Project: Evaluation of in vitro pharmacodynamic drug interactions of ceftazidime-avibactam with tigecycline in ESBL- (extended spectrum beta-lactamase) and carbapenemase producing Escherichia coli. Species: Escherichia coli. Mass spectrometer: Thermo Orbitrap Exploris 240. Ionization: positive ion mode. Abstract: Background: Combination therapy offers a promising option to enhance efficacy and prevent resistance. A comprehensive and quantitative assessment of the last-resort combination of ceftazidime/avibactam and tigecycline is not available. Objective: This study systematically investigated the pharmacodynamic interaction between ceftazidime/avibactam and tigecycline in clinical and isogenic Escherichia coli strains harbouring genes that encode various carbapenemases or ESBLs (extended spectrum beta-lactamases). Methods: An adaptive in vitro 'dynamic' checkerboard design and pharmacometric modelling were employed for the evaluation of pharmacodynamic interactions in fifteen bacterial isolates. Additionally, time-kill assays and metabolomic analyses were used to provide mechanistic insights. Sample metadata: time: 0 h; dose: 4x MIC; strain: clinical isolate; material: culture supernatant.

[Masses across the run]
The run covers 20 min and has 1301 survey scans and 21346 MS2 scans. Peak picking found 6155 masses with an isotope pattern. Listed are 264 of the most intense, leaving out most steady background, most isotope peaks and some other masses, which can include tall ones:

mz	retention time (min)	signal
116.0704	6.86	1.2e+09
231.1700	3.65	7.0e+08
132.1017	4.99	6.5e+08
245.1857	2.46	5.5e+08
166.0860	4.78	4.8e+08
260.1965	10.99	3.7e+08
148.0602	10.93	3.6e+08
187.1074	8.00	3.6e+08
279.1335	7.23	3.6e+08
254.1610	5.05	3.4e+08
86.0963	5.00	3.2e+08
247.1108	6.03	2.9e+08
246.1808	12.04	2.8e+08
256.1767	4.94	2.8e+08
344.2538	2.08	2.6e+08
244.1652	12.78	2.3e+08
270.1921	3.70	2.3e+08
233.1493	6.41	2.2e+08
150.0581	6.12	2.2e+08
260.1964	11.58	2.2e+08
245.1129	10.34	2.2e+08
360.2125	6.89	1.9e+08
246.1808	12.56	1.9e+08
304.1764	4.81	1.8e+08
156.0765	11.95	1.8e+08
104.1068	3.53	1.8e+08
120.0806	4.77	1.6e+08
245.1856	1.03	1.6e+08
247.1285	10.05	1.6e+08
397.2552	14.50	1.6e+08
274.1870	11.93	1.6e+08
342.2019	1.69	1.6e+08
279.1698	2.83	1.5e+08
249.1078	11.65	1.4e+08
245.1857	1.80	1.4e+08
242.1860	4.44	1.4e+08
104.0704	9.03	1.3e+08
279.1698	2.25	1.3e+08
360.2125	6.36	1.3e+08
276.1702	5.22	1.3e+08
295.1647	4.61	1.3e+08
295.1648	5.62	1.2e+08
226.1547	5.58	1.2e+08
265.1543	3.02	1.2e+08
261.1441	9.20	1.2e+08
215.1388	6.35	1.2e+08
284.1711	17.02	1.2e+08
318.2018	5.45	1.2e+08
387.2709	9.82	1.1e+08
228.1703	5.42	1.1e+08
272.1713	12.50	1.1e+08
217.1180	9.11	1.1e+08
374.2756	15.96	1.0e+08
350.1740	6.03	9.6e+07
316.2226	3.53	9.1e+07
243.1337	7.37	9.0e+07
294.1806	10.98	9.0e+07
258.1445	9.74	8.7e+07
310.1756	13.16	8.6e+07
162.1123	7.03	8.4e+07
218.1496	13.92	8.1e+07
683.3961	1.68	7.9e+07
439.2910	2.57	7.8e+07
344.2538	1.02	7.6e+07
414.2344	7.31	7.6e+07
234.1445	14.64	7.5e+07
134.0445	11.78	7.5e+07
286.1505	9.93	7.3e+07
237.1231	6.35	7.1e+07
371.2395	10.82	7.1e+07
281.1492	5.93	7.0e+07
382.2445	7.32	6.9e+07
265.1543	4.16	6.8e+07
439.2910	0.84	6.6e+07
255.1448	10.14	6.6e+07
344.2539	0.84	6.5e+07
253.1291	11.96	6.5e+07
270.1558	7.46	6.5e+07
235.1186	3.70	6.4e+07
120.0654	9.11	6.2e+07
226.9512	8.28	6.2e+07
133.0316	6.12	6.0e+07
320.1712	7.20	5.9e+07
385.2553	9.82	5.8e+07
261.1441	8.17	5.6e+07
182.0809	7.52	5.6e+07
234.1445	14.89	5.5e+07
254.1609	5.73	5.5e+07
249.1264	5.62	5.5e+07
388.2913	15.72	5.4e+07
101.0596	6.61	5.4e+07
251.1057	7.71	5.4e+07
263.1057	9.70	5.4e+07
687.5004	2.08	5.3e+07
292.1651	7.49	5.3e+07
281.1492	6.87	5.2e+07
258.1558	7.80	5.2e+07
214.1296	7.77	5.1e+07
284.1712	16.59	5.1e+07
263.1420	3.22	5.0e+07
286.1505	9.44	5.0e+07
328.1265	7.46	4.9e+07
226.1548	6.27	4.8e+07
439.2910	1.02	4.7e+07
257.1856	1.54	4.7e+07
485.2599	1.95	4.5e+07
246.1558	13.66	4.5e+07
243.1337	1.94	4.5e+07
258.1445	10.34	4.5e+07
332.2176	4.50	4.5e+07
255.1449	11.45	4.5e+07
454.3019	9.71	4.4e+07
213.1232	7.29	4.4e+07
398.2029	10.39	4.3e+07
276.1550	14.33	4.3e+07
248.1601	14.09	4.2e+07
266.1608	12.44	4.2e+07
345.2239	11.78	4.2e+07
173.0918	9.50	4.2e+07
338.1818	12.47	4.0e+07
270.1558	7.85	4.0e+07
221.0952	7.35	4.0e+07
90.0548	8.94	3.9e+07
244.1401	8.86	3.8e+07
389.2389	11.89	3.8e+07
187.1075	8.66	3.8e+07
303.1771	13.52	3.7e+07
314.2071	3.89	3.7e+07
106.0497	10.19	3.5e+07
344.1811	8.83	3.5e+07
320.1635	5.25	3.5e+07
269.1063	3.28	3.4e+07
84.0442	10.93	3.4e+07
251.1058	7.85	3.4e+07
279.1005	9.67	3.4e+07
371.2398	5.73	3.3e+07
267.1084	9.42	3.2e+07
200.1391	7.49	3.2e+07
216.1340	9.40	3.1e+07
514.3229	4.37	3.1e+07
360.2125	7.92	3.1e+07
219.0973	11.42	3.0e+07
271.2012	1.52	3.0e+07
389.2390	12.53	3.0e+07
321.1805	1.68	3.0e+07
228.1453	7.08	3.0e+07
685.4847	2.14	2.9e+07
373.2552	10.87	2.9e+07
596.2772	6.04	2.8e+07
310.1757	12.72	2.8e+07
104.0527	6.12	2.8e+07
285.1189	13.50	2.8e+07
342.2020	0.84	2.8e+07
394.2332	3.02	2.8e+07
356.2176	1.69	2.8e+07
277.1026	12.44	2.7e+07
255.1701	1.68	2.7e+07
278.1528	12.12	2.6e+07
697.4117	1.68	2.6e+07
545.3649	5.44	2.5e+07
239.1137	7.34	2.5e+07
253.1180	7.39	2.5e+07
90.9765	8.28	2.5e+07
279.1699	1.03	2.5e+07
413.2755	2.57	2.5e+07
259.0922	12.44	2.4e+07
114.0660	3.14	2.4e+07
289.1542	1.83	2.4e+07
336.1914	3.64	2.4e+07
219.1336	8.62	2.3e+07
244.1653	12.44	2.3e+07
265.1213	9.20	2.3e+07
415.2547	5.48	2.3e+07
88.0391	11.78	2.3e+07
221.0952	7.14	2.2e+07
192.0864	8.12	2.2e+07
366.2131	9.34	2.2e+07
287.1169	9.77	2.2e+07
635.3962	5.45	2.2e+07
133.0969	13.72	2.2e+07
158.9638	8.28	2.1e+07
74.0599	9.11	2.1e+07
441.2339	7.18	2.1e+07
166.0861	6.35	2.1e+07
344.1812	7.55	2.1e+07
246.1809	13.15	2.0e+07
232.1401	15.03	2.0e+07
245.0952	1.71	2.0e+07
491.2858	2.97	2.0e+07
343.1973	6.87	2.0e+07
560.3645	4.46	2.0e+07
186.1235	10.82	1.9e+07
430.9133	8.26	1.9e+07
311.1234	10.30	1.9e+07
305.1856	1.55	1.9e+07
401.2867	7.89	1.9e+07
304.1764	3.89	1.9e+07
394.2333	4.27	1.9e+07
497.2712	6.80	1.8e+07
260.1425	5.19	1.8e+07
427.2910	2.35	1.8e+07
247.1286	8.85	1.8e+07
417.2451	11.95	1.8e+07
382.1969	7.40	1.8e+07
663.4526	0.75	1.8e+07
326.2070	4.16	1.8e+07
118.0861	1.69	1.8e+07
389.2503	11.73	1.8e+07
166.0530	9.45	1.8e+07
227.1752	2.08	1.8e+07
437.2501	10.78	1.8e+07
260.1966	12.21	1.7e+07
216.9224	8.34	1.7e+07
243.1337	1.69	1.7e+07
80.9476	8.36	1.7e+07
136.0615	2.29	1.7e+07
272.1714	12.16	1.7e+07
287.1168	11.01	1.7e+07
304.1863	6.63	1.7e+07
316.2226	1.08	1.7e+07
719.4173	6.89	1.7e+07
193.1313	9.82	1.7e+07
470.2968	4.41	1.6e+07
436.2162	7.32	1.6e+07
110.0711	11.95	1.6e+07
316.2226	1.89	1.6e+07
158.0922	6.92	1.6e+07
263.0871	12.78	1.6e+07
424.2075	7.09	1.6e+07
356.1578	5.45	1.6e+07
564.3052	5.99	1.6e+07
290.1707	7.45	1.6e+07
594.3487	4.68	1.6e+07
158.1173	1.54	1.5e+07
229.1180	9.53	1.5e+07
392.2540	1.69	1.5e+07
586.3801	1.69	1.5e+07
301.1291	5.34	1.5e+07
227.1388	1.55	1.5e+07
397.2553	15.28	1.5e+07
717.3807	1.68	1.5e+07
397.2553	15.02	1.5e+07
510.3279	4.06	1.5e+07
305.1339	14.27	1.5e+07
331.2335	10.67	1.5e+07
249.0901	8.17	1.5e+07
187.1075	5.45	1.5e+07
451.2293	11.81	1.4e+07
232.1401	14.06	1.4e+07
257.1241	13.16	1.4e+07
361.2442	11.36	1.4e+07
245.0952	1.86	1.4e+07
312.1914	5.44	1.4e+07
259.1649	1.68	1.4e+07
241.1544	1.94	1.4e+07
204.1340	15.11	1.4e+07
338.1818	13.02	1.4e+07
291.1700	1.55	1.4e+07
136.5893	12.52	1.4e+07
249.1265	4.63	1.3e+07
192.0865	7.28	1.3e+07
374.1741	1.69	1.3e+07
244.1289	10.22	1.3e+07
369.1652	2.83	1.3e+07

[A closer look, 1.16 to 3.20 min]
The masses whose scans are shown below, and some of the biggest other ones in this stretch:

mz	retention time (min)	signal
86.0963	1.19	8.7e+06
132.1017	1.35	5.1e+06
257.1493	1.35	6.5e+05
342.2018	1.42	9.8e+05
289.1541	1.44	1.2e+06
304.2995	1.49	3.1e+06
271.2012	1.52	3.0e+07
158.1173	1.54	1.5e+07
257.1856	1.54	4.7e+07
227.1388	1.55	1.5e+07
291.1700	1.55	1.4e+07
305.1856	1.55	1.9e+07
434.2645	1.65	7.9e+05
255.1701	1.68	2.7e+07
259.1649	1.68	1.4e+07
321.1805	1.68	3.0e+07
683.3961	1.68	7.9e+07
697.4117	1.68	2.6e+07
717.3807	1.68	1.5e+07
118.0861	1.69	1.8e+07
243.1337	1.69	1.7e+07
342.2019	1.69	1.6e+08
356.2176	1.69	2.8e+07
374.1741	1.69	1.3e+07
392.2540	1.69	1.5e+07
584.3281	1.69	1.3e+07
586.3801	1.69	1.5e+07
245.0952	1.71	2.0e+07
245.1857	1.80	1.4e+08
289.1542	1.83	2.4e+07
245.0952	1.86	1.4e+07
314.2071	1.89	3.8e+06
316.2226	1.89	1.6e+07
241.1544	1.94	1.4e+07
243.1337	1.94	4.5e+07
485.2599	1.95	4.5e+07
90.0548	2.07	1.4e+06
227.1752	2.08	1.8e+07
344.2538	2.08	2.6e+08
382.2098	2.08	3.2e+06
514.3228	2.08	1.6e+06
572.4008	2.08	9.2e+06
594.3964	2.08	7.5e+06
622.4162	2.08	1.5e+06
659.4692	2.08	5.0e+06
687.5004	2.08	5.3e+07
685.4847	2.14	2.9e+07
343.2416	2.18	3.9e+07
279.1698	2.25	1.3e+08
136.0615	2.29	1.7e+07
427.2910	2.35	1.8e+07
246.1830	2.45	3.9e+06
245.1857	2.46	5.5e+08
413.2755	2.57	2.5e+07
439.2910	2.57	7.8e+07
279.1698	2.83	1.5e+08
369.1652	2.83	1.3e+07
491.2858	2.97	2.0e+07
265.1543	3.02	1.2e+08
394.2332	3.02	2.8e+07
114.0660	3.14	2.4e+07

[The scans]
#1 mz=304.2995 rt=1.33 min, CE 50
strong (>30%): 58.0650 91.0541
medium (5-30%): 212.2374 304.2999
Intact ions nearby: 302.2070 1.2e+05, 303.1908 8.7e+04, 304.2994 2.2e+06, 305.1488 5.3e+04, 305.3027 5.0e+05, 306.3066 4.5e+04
The ion is C21H38N+. Estimated probability 1.00. Likely class: Benzene and substituted derivatives.
Assigned peaks: 304.2999: precursor | 212.2374: C14H30N+ loss of C7H8 | 91.0541: C7H7+ | 58.0650: C3H8N+

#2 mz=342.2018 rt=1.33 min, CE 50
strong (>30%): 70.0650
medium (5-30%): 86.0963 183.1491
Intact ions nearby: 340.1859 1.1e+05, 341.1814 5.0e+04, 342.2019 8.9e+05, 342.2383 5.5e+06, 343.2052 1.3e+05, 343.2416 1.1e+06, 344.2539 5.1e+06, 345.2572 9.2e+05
Ion C16H28N3O5+, likely [M+H]+ of C16H27N3O5; structure open. Estimated probability 0.98.
Assigned peaks: 183.1491: C10H19N2O+ | 86.0963: C5H12N+ | 70.0650: C4H8N+

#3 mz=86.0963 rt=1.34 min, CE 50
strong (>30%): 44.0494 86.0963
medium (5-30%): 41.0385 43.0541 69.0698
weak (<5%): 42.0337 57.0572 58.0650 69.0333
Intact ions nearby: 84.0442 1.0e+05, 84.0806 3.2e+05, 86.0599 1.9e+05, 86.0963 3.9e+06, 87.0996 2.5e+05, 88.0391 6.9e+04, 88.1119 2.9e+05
The ion is C5H12N+. Possibly formed in the source. Estimated probability 1.00.
Assigned peaks: 86.0963: precursor | 69.0698: C5H9+ loss of NH3 | 58.0650: C3H8N+ loss of C2H4 | 44.0494: C2H6N+ loss of C3H6 | 43.0541: C3H7+ loss of C2H5N | 42.0337: C2H4N+ loss of C3H8 | 41.0385: C3H5+ loss of C2H7N

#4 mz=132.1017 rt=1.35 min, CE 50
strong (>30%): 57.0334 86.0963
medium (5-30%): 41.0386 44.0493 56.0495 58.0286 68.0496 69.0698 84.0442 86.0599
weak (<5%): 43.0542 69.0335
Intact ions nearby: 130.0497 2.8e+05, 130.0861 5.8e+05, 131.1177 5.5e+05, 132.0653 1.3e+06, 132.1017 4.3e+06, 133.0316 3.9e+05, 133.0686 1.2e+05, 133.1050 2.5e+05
The ion is C6H14NO2+. Estimated probability 1.00. Likely class: Carboxylic acids and derivatives.
Assigned peaks: 86.0963: C5H12N+ loss of CH2O2 | 86.0599: C4H8NO+ loss of C2H6O | 84.0442: C4H6NO+ | 69.0698: C5H9+ loss of CH5NO2 | 69.0335: C4H5O+ | 68.0496: C4H6N+ | 58.0286: C2H4NO+ loss of C4H10O | 57.0334: C3H5O+ loss of C3H9NO | 56.0495: C3H6N+ loss of C3H8O2 | 44.0493: C2H6N+ loss of C4H8O2 | 43.0542: C3H7+ loss of C3H7NO2 | 41.0386: C3H5+ loss of C3H9NO2

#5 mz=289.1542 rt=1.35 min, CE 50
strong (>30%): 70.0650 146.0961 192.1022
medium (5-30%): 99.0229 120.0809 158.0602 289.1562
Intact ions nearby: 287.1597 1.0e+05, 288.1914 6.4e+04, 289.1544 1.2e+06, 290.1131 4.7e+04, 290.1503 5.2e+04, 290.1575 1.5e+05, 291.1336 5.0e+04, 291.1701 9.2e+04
Ion C16H21N2O3+, likely [M+H]+ of C16H20N2O3; structure open. Estimated probability 0.94. Likely class: Carboxylic acids and derivatives.
Assigned peaks: 289.1562: precursor | 192.1022: C11H14NO2+ loss of C5H7NO | 158.0602: C10H8NO+ | 146.0961: C10H12N+ | 120.0809: C8H10N+ | 70.0650: C4H8N+

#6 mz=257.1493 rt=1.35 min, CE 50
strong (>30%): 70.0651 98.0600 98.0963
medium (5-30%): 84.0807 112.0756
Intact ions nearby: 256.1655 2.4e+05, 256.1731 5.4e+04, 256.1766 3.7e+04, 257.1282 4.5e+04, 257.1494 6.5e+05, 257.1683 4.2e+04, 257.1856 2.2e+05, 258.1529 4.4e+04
Ion C12H21N2O4+, likely [M+H]+ of C12H20N2O4; structure open. Estimated probability 0.75. Likely class: Carboxylic acids and derivatives.
Assigned peaks: 112.0756: C6H10NO+ | 98.0963: C6H12N+ | 98.0600: C5H8NO+ | 84.0807: C5H10N+ | 70.0651: C4H8N+
Structure candidates for C12H20N2O4 [M+H]+, most likely first: 0.10 CCC(C)C(NC(=O)CN1CCCC1=O)C(=O)O | 0.06 CC(C)CC(NC(=O)C1CCCN1C=O)C(=O)O (in silico) | 0.05 CCC(C)C(NC(=O)C1CCCN1C=O)C(=O)O (in silico) | 0.03 CC(C)CC(NC(=O)CN1CCCC1=O)C(=O)O | 0.76 other

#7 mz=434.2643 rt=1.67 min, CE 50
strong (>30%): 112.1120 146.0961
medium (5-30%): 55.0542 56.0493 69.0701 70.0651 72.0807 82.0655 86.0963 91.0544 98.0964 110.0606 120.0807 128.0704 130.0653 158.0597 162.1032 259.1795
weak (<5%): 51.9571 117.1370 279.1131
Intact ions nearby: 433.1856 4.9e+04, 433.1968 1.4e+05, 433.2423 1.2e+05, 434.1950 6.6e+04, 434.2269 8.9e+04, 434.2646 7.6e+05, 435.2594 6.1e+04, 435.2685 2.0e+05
Tentative composition C23H36N3O5+. The call may need more than this one scan. Estimated probability 0.81.
Assigned peaks: 259.1795: C16H23N2O+ | 162.1032: C9H12N3+ | 158.0597: C10H8NO+ | 146.0961: C10H12N+ | 130.0653: C9H8N+ | 128.0704: C6H10NO2+ | 120.0807: C8H10N+ | 112.1120: C7H14N+ | 110.0606: C6H8NO+ | 98.0964: C6H12N+ | 91.0544: C7H7+ | 86.0963: C5H12N+ | 82.0655: C5H8N+ | 72.0807: C4H10N+ | 70.0651: C4H8N+ | 69.0701: C5H9+ | 56.0493: C3H6N+ | 55.0542: C4H7+

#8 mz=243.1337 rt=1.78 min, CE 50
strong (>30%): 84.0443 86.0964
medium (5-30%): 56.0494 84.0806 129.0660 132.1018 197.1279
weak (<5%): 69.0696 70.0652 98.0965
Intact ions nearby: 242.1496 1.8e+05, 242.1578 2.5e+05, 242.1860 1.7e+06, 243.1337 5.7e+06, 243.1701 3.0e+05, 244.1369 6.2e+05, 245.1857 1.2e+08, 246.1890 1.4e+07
The ion is C11H19N2O4+. Estimated probability 1.00. Likely class: Carboxylic acids and derivatives.
Assigned peaks: 197.1279: C10H17N2O2+ loss of CH2O2 | 132.1018: C6H14NO2+ | 129.0660: C5H9N2O2+ | 98.0965: C6H12N+ | 86.0964: C5H12N+ | 84.0806: C5H10N+ | 84.0443: C4H6NO+ | 70.0652: C4H8N+ | 69.0696: C5H9+ | 56.0494: C3H6N+

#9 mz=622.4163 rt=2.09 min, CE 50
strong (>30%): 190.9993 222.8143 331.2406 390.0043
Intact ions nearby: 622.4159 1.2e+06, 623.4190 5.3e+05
Tentative composition C32H56N5O7+. A better scan would help confirm this.

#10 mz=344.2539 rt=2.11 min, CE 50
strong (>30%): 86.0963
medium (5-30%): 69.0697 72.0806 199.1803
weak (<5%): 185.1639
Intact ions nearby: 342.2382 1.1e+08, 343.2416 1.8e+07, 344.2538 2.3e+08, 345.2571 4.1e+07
Ion C17H34N3O4+, likely [M+H]+ of C17H33N3O4; structure open. Estimated probability 0.96.
Assigned peaks: 199.1803: C11H23N2O+ | 185.1639: C10H21N2O+ | 86.0963: C5H12N+ | 72.0806: C4H10N+ | 69.0697: C5H9+
Structure candidates for C17H33N3O4 [M+H]+, most likely first: 0.08 Ile-Ile-Val, CCC(C)C(N)C(=O)NC(C(=O)NC(C(=O)O)C(C)C)C(C)CC | 0.07 Leu-Ile-Val, CCC(C)C(NC(=O)C(N)CC(C)C)C(=O)NC(C(=O)O)C(C)C | 0.06 Ile-Leu-Val, CCC(C)C(N)C(=O)NC(CC(C)C)C(=O)NC(C(=O)O)C(C)C | 0.04 Leu-Leu-Val, CC(C)CC(N)C(=O)NC(CC(C)C)C(=O)NC(C(=O)O)C(C)C | 0.75 other

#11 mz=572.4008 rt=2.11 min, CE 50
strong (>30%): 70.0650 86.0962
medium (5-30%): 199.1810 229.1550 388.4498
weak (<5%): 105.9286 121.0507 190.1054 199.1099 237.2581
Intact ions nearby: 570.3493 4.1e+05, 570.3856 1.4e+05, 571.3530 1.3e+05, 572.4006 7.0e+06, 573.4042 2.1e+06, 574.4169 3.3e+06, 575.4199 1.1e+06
Tentative composition C28H54N5O7+. A better scan would help confirm this. Estimated probability 0.70.
Assigned peaks: 237.2581: C17H33+ | 229.1550: C11H21N2O3+ | 199.1810: C11H23N2O+ | 121.0507: C5H5N4+ | 86.0962: C5H12N+ | 70.0650: C4H8N+

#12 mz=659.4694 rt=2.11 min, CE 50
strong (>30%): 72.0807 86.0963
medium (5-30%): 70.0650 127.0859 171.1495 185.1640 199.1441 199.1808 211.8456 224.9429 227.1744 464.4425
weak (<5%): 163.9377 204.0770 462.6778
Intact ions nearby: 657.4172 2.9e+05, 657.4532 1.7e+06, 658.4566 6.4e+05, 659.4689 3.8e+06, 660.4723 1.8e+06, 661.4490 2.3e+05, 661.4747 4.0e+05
Tentative composition C32H63N6O8+. Estimated probability 0.84.
Assigned peaks: 227.1744: C12H23N2O2+ | 204.0770: C10H10N3O2+ | 199.1808: C11H23N2O+ | 199.1441: C10H19N2O2+ | 185.1640: C10H21N2O+ | 171.1495: C9H19N2O+ | 127.0859: C6H11N2O+ | 86.0963: C5H12N+ | 72.0807: C4H10N+ | 70.0650: C4H8N+
Structure candidates for C16H31N3O4 [2M+H]+, most likely first: 0.18 Val-Leu-Val, CC(C)CC(NC(=O)C(N)C(C)C)C(=O)NC(C(=O)O)C(C)C | 0.08 Val-Val-Ile, CCC(C)C(NC(=O)C(NC(=O)C(N)C(C)C)C(C)C)C(=O)O | 0.05 Val-Ile-Val, CCC(C)C(NC(=O)C(N)C(C)C)C(=O)NC(C(=O)O)C(C)C | 0.04 Val-Val-Leu, CC(C)CC(NC(=O)C(NC(=O)C(N)C(C)C)C(C)C)C(=O)O | 0.65 other

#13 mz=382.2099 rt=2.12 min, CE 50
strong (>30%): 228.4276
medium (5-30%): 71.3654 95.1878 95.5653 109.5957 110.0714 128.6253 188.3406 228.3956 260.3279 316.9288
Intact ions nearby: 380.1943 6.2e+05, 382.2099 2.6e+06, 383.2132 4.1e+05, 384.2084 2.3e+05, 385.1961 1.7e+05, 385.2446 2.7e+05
Comes out with scan 10, and the two masses fit one molecule, C17H33N3O4, as [M+H]+ there and [M+K]+ here. That would make the ion C17H33KN3O4+.

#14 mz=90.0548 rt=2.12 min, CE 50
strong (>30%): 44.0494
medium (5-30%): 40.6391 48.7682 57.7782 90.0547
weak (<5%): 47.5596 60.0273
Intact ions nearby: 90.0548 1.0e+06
Ion C3H8NO2+, likely [M+H]+ of C3H7NO2; structure open. A better scan would help confirm this. Estimated probability 0.78.
Assigned peaks: 90.0547: precursor | 44.0494: C2H6N+ loss of CH2O2
Structure candidates for C3H7NO2 [M+H]+, most likely first: 0.31 Alanine, CC(N)C(=O)O | 0.03 Sarcosine, CNCC(=O)O | 0.03 beta-Alanine, NCCC(=O)O | 0.63 other

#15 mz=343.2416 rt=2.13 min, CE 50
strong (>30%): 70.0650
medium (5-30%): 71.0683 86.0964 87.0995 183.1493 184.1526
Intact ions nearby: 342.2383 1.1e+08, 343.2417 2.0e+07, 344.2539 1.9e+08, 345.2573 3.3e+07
[M+H]+ of C17H31N3O4; a weak lead is diprotin A, CCC(C)C(N)C(=O)N1CCCC1C(=O)NC(C(=O)O)C(C)CC or something close to it. Estimated probability 0.57. Likely class: Carboxylic acids and derivatives. What was isolated is the M+1 isotope of that ion.

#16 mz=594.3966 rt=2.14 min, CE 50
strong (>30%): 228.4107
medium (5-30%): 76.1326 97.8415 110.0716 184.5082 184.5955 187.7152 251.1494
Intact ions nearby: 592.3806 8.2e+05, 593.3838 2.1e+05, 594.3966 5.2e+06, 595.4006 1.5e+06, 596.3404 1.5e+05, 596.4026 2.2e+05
Tentative composition C29H52N7O6+. A better scan would help confirm this. Some main peaks are unassigned, so the spectrum may be mixed.

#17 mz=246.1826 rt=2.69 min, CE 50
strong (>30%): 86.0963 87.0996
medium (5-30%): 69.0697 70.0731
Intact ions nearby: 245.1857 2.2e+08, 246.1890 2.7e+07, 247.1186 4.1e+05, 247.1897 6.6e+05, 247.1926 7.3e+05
By mass alone: 86.0963 C5H12N+, 69.0697 C5H9+. Possible markers: 86.0963 (leucine or isoleucine immonium). Formula: undetermined. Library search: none. The spectrum may be mixed.

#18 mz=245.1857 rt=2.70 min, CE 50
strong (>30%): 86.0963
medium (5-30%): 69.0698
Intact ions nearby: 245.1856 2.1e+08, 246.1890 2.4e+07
Ion C12H25N2O3+, likely [M+H]+ of C12H24N2O3; structure open. Estimated probability 1.00. Likely class: Carboxylic acids and derivatives.
Assigned peaks: 86.0963: C5H12N+ | 69.0698: C5H9+
Structure candidates for C12H24N2O3 [M+H]+, most likely first: 0.06 Isoleucylisoleucine, CCC(C)C(N)C(=O)NC(C(=O)O)C(C)CC | 0.05 Leucylleucine, CC(C)CC(N)C(=O)NC(CC(C)C)C(=O)O | 0.05 H-Leu-Ile-OH, CCC(C)C(NC(=O)C(N)CC(C)C)C(=O)O | 0.04 H-Ile-Leu-OH, CCC(C)C(N)C(=O)NC(CC(C)C)C(=O)O | 0.80 other

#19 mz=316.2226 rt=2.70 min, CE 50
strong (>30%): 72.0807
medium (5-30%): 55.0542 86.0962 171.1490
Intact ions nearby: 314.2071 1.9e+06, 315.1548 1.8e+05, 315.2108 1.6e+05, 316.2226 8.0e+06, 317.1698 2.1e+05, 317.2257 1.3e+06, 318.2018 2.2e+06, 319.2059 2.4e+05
Likely CC(C)C(N)C(=O)NC(C(=O)NC(C(=O)O)C(C)C)C(C)C or a close isomer (C15H29N3O4, [M+H]+). Estimated probability 0.77. Likely class: Polypeptides.
Assigned peaks: 171.1490: C9H19N2O+ | 86.0962: C5H12N+ | 72.0807: C4H10N+ | 55.0542: C4H7+

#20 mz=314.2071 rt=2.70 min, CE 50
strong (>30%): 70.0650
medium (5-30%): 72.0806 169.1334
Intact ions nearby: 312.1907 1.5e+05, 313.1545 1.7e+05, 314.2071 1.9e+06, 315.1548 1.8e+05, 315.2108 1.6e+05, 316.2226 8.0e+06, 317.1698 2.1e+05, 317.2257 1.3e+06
[M+H]+ of C15H27N3O4; a weak lead is Pro-Val-Val, CC(C)C(NC(=O)C(NC(=O)C1CCCN1)C(C)C)C(=O)O or something close to it. Estimated probability 0.67.
Assigned peaks: 169.1334: C9H17N2O+ | 72.0806: C4H10N+ | 70.0650: C4H8N+

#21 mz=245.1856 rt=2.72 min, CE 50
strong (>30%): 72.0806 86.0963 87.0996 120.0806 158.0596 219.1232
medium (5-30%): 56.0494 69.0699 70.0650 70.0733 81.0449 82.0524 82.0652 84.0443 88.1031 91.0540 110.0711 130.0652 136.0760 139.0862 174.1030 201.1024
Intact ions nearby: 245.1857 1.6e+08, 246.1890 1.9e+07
[M+H]+ of C12H24N2O3; a weak lead is H-Leu-Ile-OH, CCC(C)C(NC(=O)C(N)CC(C)C)C(=O)O or something close to it. Estimated probability 0.56. Likely class: Carboxylic acids and derivatives.
Assigned peaks: 130.0652: C9H8N+ | 120.0806: C8H10N+ | 91.0540: C7H7+ | 86.0963: C5H12N+ | 84.0443: C4H6NO+ | 82.0652: C5H8N+ | 81.0449: C4H5N2+ | 72.0806: C4H10N+ | 70.0650: C4H8N+ | 69.0699: C5H9+ | 56.0494: C3H6N+

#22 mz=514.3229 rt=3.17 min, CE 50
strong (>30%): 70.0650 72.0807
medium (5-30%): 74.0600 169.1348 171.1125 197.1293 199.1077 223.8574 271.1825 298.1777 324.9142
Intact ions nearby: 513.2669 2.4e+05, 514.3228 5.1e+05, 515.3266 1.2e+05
Ion C24H44N5O7+, likely [M+H]+ of C24H43N5O7; structure open. Estimated probability 0.98. Likely class: Polypeptides.
Assigned peaks: 199.1077: C9H15N2O3+ | 171.1125: C8H15N2O2+ | 74.0600: C3H8NO+ | 72.0807: C4H10N+ | 70.0650: C4H8N+
Structure candidates for C24H43N5O7 [M+H]+, most likely first: 0.22 CC(C)C(NC(=O)C(NC(=O)C(NC(=O)C1CCCN1C(=O)C(N)C(C)O)C(C)C)C(C)C)C(=O)O (in silico) | 0.78 other

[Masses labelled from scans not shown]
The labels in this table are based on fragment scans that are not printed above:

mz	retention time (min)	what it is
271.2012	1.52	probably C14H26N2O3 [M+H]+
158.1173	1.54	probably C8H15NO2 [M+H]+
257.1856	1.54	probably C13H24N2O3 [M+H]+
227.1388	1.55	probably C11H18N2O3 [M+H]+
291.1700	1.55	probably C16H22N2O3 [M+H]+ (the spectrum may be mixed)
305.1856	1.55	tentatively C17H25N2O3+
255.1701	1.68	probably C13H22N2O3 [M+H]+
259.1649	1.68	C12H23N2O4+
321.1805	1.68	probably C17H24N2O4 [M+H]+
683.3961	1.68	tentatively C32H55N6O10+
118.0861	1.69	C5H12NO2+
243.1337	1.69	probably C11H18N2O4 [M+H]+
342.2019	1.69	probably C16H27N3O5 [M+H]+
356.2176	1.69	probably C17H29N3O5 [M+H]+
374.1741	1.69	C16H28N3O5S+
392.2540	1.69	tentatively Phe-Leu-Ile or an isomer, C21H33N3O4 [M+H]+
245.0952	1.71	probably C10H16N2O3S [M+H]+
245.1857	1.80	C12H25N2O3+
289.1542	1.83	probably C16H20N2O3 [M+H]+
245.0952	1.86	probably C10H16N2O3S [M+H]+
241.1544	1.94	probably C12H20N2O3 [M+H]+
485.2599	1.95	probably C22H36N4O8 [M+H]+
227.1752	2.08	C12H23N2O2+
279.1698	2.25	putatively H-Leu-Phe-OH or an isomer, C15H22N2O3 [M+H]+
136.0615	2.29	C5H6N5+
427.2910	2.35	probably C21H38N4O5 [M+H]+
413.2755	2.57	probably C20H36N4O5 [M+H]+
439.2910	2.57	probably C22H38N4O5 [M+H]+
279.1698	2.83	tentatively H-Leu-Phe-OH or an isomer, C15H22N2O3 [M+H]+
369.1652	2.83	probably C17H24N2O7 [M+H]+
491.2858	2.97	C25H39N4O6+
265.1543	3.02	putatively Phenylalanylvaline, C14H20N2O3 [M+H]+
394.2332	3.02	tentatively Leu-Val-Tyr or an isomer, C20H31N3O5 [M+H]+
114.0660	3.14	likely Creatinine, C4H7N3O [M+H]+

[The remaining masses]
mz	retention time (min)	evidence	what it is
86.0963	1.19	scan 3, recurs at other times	C5H12N+ (perhaps background, or a peak's tail)
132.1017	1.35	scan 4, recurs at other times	C6H14NO2+ (perhaps background, or a peak's tail)
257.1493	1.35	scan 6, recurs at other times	probably C12H20N2O4 [M+H]+ (perhaps background, or a peak's tail)
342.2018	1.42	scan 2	probably C16H27N3O5 [M+H]+
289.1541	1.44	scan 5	probably C16H20N2O3 [M+H]+
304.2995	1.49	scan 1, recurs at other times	C21H38N+ (perhaps background, or a peak's tail)
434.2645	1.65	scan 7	tentatively C23H36N3O5+
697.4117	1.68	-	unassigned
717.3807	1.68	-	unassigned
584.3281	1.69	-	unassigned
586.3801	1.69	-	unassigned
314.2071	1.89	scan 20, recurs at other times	tentatively Pro-Val-Val or an isomer, C15H27N3O4 [M+H]+ (perhaps background, or a peak's tail)
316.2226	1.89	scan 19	likely CC(C)C(N)C(=O)NC(C(=O)NC(C(=O)O)C(C)C)C(C)C or an isomer, C15H29N3O4 [M+H]+
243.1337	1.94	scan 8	C11H19N2O4+
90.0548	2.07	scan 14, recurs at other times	probably C3H7NO2 [M+H]+ (perhaps background, or a peak's tail)
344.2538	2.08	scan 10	probably C17H33N3O4 [M+H]+
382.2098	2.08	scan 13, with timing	probably [M+K]+ of the molecule that gives 344.2538 (C17H33N3O4)
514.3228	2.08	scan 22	probably C24H43N5O7 [M+H]+
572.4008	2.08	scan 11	tentatively C28H54N5O7+
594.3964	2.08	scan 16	tentatively C29H52N7O6+ (the spectrum may be mixed)
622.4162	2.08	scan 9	tentatively C32H56N5O7+
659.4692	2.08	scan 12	tentatively C32H63N6O8+
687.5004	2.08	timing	probably [2M+H]+ of the molecule that gives 344.2538 (C17H33N3O4)
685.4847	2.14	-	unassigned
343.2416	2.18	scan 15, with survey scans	probably an isotope peak of 342.2382
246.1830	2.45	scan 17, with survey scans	probably an isotope peak of 245.1857
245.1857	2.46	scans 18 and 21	tentatively H-Leu-Ile-OH or an isomer, C12H24N2O3 [M+H]+

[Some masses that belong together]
- At 2.08 min, 3 masses probably come from one molecule, C17H33N3O4: 344.2538 [M+H]+, 382.2098 [M+K]+ and 687.5004 [2M+H]+.